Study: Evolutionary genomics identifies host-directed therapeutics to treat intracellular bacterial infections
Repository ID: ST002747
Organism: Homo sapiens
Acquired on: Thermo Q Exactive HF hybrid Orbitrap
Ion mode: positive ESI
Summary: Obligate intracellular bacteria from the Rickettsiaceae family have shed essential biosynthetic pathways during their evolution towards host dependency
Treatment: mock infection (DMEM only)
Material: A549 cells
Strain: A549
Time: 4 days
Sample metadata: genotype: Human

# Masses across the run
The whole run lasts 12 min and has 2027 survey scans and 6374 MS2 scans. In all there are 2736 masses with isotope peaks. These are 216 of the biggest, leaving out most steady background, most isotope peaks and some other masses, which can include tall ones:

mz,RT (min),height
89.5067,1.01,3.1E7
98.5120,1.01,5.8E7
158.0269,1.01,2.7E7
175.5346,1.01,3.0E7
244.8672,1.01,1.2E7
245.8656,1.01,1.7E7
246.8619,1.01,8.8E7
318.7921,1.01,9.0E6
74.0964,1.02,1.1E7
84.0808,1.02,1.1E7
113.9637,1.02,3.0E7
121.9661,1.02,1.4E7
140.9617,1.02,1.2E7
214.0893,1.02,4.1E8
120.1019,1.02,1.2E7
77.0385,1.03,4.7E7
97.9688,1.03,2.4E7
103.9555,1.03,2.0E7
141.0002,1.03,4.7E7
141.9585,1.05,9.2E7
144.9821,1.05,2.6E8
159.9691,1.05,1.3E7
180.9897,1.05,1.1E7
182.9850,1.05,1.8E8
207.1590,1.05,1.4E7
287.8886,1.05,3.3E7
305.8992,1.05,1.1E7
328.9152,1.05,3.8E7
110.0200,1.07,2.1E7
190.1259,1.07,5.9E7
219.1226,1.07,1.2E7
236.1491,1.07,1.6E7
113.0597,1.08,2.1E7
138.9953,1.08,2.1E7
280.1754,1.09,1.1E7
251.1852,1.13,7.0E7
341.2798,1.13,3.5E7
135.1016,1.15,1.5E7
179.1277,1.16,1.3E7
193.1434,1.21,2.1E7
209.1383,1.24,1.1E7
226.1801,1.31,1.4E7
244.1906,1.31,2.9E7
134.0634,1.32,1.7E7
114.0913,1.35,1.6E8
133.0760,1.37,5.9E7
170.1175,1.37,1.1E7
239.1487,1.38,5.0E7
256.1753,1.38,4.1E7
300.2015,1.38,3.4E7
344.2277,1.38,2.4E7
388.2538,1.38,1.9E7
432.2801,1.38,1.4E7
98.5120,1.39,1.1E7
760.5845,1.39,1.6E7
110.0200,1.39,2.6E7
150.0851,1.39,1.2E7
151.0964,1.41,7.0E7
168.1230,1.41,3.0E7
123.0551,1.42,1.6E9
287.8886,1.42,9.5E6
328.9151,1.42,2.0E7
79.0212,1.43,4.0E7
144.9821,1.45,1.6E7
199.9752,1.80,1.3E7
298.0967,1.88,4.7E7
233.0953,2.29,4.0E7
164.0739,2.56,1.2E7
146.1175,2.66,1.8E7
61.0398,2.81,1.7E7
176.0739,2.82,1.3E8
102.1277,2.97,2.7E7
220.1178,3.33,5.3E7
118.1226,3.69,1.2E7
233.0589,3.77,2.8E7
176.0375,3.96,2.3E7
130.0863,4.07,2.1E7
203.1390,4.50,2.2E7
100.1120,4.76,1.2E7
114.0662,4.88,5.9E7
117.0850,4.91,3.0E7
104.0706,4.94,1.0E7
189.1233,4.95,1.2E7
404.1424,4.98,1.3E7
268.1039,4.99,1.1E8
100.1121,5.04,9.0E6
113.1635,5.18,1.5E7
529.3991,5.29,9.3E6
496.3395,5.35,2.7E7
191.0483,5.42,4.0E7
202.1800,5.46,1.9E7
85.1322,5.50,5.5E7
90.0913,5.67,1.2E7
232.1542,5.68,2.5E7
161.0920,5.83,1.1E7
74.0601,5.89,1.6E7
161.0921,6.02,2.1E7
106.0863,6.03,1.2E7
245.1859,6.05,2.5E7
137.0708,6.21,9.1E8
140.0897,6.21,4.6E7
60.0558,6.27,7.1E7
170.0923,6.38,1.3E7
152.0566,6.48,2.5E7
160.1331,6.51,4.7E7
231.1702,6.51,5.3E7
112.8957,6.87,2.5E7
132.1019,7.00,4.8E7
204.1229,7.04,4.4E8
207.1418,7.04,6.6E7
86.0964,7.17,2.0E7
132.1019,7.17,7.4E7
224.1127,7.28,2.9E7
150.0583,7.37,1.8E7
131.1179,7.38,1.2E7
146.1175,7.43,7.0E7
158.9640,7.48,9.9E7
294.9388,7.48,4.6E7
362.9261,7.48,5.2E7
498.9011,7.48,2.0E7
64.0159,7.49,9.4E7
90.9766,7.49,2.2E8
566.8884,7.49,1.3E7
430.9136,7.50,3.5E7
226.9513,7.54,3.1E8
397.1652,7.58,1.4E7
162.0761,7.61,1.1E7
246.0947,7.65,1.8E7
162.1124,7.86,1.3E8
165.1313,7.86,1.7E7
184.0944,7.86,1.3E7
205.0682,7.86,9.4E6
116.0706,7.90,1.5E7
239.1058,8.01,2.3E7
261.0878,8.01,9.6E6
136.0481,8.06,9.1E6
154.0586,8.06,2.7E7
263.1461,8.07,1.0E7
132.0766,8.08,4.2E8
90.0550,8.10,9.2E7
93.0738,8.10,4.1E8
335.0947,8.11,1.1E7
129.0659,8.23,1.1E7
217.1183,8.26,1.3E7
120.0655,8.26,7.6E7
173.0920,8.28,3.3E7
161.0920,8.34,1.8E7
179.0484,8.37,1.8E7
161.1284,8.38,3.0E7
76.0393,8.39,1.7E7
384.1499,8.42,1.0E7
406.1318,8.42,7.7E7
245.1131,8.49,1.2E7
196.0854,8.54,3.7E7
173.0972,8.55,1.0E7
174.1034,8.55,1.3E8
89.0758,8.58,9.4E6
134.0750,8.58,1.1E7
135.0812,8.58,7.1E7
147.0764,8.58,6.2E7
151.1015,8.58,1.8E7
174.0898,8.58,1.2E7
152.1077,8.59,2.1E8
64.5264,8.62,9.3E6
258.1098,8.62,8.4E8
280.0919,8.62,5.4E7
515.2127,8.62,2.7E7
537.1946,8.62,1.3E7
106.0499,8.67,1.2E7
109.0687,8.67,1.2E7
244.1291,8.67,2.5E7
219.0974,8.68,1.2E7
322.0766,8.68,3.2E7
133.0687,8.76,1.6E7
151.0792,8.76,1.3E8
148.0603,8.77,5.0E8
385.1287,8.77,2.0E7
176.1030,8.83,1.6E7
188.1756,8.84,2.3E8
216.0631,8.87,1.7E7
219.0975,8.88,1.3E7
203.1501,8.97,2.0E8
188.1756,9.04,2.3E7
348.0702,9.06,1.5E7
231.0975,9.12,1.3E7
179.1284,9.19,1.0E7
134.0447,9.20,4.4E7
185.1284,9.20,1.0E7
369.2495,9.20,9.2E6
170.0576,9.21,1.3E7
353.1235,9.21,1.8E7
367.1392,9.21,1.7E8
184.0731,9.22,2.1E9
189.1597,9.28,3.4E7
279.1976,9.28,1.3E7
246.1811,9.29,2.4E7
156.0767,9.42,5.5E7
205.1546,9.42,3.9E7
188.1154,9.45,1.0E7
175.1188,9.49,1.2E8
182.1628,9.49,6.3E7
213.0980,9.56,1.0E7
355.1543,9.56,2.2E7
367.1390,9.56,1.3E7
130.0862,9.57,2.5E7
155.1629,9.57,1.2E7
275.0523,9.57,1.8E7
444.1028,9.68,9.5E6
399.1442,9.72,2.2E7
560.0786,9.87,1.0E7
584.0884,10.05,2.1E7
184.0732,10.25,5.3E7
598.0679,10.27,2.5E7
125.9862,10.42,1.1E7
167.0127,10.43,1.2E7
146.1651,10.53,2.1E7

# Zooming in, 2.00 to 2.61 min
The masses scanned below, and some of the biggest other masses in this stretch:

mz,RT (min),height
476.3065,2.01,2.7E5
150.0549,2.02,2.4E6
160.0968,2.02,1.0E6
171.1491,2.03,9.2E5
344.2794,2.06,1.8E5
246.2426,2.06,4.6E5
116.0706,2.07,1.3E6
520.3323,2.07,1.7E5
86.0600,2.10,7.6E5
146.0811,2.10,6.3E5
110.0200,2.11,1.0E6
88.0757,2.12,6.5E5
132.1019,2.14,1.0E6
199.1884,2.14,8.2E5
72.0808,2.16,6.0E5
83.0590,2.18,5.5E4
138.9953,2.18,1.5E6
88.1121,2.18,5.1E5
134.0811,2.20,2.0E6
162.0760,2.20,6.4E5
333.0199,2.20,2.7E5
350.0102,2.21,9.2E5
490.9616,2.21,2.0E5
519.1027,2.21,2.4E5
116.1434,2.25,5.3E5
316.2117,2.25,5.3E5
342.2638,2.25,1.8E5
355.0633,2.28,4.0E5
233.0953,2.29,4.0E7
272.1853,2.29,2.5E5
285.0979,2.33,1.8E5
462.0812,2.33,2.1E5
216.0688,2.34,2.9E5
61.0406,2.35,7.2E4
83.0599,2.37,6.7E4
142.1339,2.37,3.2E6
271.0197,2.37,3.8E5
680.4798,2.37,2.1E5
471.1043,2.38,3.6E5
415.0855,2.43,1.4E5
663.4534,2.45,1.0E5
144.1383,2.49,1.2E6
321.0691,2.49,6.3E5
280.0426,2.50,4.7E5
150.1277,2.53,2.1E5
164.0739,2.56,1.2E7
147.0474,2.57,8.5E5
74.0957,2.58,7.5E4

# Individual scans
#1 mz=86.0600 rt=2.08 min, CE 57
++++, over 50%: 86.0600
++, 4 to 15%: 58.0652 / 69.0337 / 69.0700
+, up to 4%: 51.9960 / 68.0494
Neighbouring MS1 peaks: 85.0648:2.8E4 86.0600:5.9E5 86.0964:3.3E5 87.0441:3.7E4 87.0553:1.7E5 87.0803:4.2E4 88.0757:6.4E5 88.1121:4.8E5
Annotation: Likely formula C4H7NO ([M+H]+, ion C4H8NO+).
Peak assignments: 58.0652 C3H8N+ (loss of CO); 68.0494 C4H6N+ (loss of H2O); 69.0337 C4H5O+ (loss of NH3); 86.0600 C4H8NO+ (precursor)
Candidates for C4H7NO [M+H]+, with the chance of each: Methacrylamide, C=C(C)C(N)=O (27%); crotonoamide, CC=CC(N)=O (3%); none of these (70%)

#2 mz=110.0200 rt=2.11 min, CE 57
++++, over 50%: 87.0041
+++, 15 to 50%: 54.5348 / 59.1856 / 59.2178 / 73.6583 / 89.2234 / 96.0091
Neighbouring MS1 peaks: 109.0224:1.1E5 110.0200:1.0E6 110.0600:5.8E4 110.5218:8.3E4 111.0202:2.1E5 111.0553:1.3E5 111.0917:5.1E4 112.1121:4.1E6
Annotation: Reads as inorganic or metal-containing ion. A better scan would help confirm this.

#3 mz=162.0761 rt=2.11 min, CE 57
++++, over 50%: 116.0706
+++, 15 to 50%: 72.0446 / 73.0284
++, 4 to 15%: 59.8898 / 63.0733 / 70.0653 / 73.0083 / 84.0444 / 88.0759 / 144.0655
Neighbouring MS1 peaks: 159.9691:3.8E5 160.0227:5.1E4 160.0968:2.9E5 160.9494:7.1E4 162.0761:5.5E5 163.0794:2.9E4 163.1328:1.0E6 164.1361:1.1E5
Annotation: Likely formula C6H11NO4 ([M+H]+, ion C6H12NO4+).
Peak assignments: 70.0653 C4H8N+ (loss of C2H4O4); 72.0446 C3H6NO+ (loss of C3H6O3); 73.0284 C3H5O2+ (loss of C3H7NO2); 84.0444 C4H6NO+ (loss of C2H6O3); 88.0759 C4H10NO+ (loss of C2H2O3); 116.0706 C5H10NO2+ (loss of CH2O2); 144.0655 C6H10NO3+ (loss of H2O)

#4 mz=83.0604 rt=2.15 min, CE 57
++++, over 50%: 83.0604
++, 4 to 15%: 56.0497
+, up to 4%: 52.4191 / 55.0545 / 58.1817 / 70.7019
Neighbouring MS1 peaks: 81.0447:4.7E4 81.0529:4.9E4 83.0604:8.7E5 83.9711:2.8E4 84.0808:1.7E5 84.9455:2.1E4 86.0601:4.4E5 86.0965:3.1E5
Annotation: The ion is C4H7N2+. A better scan would help confirm this.

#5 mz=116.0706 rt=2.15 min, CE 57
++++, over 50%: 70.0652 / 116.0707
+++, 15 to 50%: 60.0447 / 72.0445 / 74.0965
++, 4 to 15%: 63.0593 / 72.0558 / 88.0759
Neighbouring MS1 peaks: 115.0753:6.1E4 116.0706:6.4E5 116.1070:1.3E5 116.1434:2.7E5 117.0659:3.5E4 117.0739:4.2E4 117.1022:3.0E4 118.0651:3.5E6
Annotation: Likely Proline, O=C(O)C1CCCN1 or a close isomer (C5H9NO2, [M+H]+).
Peak assignments: 60.0447 C2H6NO+ (loss of C3H4O); 70.0652 C4H8N+ (loss of CH2O2); 72.0445 C3H6NO+ (loss of C2H4O); 88.0759 C4H10NO+ (loss of CO); 116.0707 C5H10NO2+ (precursor)
Candidates for C5H9NO2 [M+H]+, with the chance of each: Proline, O=C(O)C1CCCN1 (19%); 2-(prop-1-enylamino)acetic acid, CC=CNCC(=O)O (3%); none of these (78%)

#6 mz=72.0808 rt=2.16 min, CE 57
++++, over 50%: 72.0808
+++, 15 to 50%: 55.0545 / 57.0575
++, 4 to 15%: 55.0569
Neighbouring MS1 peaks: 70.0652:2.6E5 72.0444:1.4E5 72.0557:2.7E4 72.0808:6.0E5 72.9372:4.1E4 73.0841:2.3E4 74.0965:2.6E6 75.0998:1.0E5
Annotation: The ion is C4H10N+. Possibly formed in the source.
Peak assignments: 55.0545 C4H7+ (loss of NH3); 72.0808 C4H10N+ (precursor)

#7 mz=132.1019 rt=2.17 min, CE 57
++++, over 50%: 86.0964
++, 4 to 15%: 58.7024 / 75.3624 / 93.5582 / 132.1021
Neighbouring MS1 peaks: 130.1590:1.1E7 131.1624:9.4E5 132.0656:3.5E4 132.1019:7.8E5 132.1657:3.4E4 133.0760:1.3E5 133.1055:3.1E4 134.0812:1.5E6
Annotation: Likely formula C6H13NO2 ([M+H]+, ion C6H14NO2+). A better scan would help confirm this.
Peak assignments: 86.0964 C5H12N+ (loss of CH2O2); 132.1021 C6H14NO2+ (precursor)
Candidates for C6H13NO2 [M+H]+, with the chance of each: Isoleucine, CCC(C)C(N)C(=O)O (25%); Leucine, CC(C)CC(N)C(=O)O (4%); none of these (71%)

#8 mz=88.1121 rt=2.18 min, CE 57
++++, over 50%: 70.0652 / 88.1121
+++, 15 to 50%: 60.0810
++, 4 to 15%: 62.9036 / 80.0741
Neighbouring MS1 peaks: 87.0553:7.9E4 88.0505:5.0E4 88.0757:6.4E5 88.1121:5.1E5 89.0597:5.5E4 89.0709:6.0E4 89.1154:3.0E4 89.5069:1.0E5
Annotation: The ion is C5H14N+. A better scan would help confirm this. The spectrum may be mixed.

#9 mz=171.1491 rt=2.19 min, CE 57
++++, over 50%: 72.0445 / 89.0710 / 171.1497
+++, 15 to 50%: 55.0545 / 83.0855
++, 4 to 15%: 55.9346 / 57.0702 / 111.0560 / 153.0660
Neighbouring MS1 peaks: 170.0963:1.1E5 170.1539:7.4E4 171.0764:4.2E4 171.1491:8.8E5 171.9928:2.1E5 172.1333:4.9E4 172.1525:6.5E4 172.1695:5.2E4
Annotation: Likely formula C9H18N2O ([M+H]+, ion C9H19N2O+).
Peak assignments: 55.0545 C4H7+ (loss of C5H12N2O); 57.0702 C4H9+ (loss of C5H10N2O); 72.0445 C3H6NO+ (loss of C6H13N); 83.0855 C6H11+ (loss of C3H8N2O); 89.0710 C3H9N2O+ (loss of C6H10); 171.1497 C9H19N2O+ (precursor)
Candidates for C9H18N2O [M+H]+, with the chance of each: 3-Cyclohexyl-1,1-dimethylurea, CN(C)C(=O)NC1CCCCC1 (27%); none of these (73%)

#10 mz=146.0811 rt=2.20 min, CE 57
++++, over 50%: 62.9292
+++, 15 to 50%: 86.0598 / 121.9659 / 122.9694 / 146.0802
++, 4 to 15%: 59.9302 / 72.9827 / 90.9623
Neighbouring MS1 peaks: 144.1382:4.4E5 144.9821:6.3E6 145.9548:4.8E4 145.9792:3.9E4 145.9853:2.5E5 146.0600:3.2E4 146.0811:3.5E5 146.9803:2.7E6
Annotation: Tentative composition C6H12NO3+. A better scan would help confirm this. Some main peaks are unassigned, so the spectrum may be mixed. The spectrum may be mixed.

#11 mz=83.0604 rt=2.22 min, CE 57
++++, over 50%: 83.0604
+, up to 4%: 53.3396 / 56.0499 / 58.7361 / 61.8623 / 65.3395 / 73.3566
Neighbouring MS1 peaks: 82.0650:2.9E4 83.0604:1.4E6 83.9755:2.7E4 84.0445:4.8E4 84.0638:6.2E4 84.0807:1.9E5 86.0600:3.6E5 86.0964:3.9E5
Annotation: The ion is C4H7N2+. A better scan would help confirm this.

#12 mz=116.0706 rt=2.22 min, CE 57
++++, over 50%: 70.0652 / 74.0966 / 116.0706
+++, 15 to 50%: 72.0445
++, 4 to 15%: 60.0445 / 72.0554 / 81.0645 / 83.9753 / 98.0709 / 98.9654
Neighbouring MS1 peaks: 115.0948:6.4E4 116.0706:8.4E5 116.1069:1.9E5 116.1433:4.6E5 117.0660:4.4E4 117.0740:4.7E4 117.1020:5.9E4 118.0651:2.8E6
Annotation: [M+H]+ of C5H9NO2, probably Proline, O=C(O)C1CCCN1. Likely class: Carboxylic acids and derivatives.
Peak assignments: 60.0445 C2H6NO+ (loss of C3H4O); 70.0652 C4H8N+ pyrrolinium (proline/pyrrolidine immonium); 72.0445 C3H6NO+ (loss of C2H4O); 116.0706 C5H10NO2+ (precursor)
Candidates for C5H9NO2 [M+H]+, with the chance of each: Proline, O=C(O)C1CCCN1 (75%); none of these (25%)

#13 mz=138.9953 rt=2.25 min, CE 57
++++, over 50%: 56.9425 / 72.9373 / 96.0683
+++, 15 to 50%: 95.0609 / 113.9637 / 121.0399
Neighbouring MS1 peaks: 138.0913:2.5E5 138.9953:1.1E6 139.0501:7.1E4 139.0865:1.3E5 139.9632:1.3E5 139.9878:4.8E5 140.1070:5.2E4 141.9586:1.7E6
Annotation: Reads as inorganic or metal-containing ion.

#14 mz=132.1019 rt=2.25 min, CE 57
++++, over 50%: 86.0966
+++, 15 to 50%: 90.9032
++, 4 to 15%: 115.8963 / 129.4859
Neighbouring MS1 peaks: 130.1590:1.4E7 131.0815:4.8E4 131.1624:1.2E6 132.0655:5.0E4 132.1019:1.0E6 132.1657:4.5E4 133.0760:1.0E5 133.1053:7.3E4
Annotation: Likely formula C6H13NO2 ([M+H]+, ion C6H14NO2+).
Peak assignments: 86.0966 C5H12N+ (loss of CH2O2)
Candidates for C6H13NO2 [M+H]+, with the chance of each: Isoleucine, CCC(C)C(N)C(=O)O (27%); Leucine, CC(C)CC(N)C(=O)O (4%); none of these (69%)

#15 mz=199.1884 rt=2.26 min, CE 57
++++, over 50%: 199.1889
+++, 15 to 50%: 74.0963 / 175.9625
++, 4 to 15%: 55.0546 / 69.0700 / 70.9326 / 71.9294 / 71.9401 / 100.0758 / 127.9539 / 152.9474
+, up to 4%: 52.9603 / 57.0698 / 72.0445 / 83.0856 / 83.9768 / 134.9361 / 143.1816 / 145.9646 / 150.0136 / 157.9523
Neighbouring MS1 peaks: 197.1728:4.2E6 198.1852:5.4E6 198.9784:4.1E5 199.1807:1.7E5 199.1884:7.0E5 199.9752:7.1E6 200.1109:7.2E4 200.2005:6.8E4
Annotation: The ion is C12H24NO+. The selected precursor is its M+1 isotope peak.

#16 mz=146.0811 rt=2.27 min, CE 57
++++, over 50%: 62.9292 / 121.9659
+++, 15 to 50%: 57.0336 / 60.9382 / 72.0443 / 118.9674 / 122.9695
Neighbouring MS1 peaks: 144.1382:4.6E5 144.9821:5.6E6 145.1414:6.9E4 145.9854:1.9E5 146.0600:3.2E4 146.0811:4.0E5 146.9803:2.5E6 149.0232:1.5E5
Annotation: Tentative composition C6H12NO3+. A better scan would help confirm this. Some main peaks are unassigned, so the spectrum may be mixed.

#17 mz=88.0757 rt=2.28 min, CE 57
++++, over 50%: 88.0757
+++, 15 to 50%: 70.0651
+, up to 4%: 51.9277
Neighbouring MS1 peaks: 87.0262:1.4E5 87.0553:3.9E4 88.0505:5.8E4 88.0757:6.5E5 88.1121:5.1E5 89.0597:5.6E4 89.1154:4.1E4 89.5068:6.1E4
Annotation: The ion is C4H10NO+. A better scan would help confirm this.
Peak assignments: 70.0651 C4H8N+ (loss of H2O); 88.0757 C4H10NO+ (precursor)
Candidates for C4H9NO [M+H]+, with the chance of each: 2-(1-Aziridinyl)ethanol, OCCN1CC1 (5%); 2-aminobut-3-en-2-ol, C=CC(C)(N)O (4%); (1-methylaziridin-2-yl)methanol, CN1CC1CO (4%); 3-aminobut-3-en-2-ol, C=C(N)C(C)O (3%); none of these (84%)

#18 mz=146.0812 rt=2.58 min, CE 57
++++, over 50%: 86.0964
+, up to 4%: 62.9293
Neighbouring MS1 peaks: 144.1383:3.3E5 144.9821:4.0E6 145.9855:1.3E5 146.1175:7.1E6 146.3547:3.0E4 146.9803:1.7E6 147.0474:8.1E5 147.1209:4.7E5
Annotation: Tentative composition C6H12NO3+. The spectrum may be mixed.

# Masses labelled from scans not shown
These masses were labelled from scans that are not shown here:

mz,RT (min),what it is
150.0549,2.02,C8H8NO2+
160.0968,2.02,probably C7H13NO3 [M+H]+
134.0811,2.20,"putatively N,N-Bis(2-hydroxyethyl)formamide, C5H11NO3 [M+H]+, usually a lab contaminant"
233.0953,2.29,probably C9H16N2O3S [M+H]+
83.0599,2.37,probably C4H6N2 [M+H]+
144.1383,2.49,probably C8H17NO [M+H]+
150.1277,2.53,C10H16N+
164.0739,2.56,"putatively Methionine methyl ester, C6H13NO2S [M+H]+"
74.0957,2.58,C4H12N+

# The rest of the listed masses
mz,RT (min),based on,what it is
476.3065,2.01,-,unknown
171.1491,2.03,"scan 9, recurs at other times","probably C9H18N2O [M+H]+ (perhaps background, or a peak's tail)"
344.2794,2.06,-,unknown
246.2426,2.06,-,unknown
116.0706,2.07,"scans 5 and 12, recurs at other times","likely Proline or an isomer, C5H9NO2 [M+H]+ (perhaps background, or a peak's tail)"
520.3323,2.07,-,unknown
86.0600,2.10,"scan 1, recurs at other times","probably C4H7NO [M+H]+ (perhaps background, or a peak's tail)"
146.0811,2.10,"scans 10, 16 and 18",tentatively C6H12NO3+ (the spectrum may be mixed)
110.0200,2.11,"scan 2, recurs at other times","probably an inorganic or metal-containing ion (perhaps background, or a peak's tail)"
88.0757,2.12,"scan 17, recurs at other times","probably C4H10NO+ (perhaps background, or a peak's tail)"
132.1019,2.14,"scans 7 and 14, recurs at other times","probably C6H13NO2 [M+H]+ (perhaps background, or a peak's tail)"
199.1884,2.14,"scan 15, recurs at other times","perhaps an isotope peak of C12H24NO+ (perhaps background, or a peak's tail)"
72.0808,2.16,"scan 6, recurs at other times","C4H10N+ (perhaps background, or a peak's tail)"
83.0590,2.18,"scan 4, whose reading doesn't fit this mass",unknown
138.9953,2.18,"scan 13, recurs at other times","probably an inorganic or metal-containing ion (perhaps background, or a peak's tail)"
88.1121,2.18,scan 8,probably C5H14N+ (the spectrum may be mixed)
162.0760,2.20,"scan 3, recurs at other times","probably C6H11NO4 [M+H]+ (perhaps background, or a peak's tail)"
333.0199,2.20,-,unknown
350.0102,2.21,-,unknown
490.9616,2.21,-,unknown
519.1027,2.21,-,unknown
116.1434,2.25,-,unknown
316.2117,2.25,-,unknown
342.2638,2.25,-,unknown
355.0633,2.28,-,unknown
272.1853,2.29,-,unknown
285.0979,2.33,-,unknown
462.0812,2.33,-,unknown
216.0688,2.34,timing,probably [M+H-NH3]+ of the molecule that gives 233.0953 (C9H16N2O3S)
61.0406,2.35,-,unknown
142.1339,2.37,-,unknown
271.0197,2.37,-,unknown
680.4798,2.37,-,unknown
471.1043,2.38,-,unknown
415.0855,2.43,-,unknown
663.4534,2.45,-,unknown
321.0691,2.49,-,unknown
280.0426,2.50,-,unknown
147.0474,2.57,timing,probably [M+H-NH3]+ of the molecule that gives 164.0739 (putatively Methionine methyl ester)

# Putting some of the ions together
- At 2.29 min, 2 masses probably come from one molecule, C9H16N2O3S: 233.0953 [M+H]+ and 216.0688 [M+H-NH3]+.
- At 2.56 min, 2 masses probably come from one molecule, putatively Methionine methyl ester (C6H13NO2S): 164.0739 [M+H]+ and 147.0474 [M+H-NH3]+.